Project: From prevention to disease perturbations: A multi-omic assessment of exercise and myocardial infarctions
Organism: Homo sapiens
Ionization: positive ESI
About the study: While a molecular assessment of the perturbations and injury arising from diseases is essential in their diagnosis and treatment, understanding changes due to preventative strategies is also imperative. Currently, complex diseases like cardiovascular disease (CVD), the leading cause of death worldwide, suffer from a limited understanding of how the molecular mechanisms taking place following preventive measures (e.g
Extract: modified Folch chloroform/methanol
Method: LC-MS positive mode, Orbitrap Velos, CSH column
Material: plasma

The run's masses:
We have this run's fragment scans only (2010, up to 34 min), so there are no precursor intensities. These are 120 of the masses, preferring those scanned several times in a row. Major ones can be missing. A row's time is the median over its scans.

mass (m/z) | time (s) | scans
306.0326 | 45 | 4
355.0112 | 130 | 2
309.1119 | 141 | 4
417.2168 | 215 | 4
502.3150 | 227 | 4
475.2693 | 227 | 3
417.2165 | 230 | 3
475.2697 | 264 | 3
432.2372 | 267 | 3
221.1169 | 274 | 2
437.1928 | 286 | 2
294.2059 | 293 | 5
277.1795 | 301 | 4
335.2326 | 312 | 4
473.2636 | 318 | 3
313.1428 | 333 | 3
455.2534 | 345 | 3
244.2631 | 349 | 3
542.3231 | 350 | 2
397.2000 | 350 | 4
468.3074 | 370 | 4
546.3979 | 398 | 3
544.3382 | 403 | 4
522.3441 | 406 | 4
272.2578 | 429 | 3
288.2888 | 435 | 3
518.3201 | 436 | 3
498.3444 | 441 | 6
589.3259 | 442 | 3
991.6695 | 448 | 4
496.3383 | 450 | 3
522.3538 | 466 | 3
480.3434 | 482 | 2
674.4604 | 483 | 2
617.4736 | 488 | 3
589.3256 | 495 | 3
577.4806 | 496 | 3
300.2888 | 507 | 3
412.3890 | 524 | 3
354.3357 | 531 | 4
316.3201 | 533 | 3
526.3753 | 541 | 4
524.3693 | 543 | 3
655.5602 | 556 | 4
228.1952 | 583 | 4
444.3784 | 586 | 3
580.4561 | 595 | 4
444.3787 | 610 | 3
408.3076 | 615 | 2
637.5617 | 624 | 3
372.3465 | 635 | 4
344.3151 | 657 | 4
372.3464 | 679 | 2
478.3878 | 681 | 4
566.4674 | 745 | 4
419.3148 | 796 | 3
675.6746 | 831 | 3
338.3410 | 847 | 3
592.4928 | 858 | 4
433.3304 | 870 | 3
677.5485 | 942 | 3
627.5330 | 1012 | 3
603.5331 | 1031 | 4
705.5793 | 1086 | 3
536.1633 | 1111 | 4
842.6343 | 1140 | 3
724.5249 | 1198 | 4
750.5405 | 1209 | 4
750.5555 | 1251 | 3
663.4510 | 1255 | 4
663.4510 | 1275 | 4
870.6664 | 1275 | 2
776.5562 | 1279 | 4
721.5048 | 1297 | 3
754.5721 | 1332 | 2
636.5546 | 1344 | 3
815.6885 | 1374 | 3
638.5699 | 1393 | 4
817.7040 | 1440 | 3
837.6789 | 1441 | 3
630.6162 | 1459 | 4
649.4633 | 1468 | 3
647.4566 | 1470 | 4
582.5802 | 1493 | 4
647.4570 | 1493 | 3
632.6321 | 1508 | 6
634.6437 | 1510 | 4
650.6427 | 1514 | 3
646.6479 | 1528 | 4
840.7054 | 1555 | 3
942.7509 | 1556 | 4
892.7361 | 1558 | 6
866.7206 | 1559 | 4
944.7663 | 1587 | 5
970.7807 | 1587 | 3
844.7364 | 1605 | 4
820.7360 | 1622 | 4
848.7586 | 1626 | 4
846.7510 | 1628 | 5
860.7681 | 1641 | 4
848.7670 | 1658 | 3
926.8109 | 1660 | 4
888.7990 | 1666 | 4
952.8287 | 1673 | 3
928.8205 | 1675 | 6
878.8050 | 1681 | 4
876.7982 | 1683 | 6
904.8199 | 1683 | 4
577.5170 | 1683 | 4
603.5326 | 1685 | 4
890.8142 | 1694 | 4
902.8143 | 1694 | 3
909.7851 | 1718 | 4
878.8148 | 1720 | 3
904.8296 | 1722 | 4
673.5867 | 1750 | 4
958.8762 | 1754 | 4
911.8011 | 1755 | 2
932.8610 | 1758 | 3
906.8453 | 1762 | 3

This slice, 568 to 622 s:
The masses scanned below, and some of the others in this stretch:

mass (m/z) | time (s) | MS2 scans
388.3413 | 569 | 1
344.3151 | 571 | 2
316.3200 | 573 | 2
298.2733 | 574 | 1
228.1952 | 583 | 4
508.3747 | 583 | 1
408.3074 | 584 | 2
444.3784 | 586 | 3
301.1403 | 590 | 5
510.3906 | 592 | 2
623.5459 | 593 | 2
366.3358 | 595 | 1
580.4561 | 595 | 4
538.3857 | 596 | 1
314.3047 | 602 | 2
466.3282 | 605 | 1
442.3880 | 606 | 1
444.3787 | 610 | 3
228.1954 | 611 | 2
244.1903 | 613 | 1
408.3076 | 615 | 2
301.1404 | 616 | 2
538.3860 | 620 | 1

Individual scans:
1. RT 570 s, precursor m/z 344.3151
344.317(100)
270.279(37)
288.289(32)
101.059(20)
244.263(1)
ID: The ion is C20H42NO3+.

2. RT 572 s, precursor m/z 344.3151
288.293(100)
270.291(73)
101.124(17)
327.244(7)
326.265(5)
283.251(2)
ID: The ion is C20H42NO3+. Some main peaks are unassigned, so the spectrum may be mixed.

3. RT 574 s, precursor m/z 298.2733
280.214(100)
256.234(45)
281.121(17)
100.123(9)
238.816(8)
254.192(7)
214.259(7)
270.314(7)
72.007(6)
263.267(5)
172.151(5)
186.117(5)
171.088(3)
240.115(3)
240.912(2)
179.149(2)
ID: Tentative composition C18H36NO2+. Some main peaks are unassigned, so the spectrum may be mixed.

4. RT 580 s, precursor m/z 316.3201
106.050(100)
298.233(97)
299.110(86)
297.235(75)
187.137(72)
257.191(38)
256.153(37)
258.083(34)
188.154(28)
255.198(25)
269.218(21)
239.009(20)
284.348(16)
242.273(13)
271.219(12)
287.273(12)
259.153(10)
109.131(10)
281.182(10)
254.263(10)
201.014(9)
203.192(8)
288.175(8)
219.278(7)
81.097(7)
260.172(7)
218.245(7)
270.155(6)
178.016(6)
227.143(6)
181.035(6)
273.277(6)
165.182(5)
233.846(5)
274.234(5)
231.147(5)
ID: Tentative composition C19H42NO2+. Some main peaks are unassigned, so the spectrum may be mixed.

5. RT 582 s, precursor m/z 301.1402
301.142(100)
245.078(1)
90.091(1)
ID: Ion C16H22NaO4+, likely [M+Na]+ of C16H22O4; structure open. Class: Benzene and substituted derivatives. Another ion of the same compound would help confirm this.

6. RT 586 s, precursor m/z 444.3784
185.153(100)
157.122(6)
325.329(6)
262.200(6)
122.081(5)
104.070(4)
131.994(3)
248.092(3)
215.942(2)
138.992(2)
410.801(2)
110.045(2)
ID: Formula candidates: C24H50N3O4+ 0.69. If right, neutral C24H49N3O4, [M+H]+. Low-mass fragments fit 157.122 C9H17O2+.

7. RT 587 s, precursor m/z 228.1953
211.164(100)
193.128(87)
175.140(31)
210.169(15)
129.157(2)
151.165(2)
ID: The ion is C13H26NO2+. A better scan would help confirm this. Some main peaks are unassigned, so the spectrum may be mixed.

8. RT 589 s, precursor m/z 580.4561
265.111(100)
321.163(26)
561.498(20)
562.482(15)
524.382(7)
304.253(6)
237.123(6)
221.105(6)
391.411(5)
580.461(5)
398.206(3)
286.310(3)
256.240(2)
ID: Tentative composition C34H62NO6+. A better scan would help confirm this.

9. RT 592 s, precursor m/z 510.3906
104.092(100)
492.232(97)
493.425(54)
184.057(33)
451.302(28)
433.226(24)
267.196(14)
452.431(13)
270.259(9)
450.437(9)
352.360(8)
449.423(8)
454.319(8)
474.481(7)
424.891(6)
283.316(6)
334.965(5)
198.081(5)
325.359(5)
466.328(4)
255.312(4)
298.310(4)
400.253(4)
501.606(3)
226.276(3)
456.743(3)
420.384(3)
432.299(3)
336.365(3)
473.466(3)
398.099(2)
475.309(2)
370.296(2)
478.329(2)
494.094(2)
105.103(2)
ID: Tentative composition C26H57NO6P+. Some main peaks are unassigned, so the spectrum may be mixed.

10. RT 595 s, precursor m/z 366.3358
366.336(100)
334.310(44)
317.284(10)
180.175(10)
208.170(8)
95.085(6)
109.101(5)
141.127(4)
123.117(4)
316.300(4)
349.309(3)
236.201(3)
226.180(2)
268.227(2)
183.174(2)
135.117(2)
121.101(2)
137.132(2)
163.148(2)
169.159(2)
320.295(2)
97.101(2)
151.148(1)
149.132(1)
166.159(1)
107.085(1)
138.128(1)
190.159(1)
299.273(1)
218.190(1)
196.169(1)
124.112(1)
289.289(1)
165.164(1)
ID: The ion is C23H44NO2+.

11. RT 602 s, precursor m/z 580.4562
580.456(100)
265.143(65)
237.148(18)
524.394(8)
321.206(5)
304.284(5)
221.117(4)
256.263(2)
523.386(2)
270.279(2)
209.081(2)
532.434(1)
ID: Tentative composition C34H62NO6+. A better scan would help confirm this.

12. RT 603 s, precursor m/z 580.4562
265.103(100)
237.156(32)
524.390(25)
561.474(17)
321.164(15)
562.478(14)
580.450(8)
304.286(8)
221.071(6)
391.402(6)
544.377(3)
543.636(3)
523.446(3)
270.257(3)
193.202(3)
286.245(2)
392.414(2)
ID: Tentative composition C34H62NO6+. A better scan would help confirm this.

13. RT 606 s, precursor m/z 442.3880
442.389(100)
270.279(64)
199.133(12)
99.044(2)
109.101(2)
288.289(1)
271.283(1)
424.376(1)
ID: Fragments: 270.279 C17H36NO+, 199.133 C11H19O3+. Tentative composition C26H52NO4+.

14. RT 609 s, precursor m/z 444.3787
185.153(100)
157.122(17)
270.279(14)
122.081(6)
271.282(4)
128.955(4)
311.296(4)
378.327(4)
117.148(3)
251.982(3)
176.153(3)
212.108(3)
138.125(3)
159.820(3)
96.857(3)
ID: Formula candidates: C24H50N3O4+ 0.31. Low-mass fragments fit 157.122 C9H17O2+, 122.081 C4H12NO3+.

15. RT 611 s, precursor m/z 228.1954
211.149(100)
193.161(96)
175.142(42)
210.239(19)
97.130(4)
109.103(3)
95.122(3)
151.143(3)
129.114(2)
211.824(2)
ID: The ion is C13H26NO2+. A better scan would help confirm this. Some main peaks are unassigned, so the spectrum may be mixed.

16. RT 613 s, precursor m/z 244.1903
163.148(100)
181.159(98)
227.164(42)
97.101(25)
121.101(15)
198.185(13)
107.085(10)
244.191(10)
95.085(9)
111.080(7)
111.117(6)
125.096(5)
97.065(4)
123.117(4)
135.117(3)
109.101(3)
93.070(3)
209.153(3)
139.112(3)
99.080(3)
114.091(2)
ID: The ion is C13H26NO3+.

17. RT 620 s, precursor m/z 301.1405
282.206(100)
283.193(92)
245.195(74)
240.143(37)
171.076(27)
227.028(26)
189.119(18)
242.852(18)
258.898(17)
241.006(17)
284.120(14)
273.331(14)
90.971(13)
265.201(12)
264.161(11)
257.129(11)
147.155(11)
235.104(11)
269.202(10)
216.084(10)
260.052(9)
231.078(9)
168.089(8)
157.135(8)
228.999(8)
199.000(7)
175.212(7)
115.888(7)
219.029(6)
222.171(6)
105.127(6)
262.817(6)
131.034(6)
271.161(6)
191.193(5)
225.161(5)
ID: Low-mass fragments fit 171.076 C7H11N2O3+, 131.034 C5H7O4+.

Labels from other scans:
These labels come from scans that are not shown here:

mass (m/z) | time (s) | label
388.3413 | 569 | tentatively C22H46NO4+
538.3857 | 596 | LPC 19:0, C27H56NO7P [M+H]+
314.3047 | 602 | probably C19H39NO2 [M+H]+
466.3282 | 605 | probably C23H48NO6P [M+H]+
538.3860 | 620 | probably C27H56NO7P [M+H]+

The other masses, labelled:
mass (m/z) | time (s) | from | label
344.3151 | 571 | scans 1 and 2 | C20H42NO3+
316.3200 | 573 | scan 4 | tentatively C19H42NO2+ (the spectrum may be mixed)
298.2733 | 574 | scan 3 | tentatively C18H36NO2+ (the spectrum may be mixed)
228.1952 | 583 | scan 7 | probably C13H26NO2+ (the spectrum may be mixed)
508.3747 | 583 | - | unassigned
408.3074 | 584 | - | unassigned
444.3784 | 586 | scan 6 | unassigned
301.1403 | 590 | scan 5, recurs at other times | probably C16H22O4 [M+Na]+ (perhaps background, or a peak's tail)
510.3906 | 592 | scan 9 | tentatively C26H57NO6P+ (the spectrum may be mixed)
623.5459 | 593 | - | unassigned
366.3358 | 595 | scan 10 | C23H44NO2+
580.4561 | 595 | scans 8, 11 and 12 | tentatively C34H62NO6+
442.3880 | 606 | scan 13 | tentatively C26H52NO4+
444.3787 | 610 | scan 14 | unassigned
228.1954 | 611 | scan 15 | probably C13H26NO2+ (the spectrum may be mixed)
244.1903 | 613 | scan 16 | C13H26NO3+
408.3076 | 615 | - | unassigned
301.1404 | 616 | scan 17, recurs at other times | unassigned (perhaps background, or a peak's tail)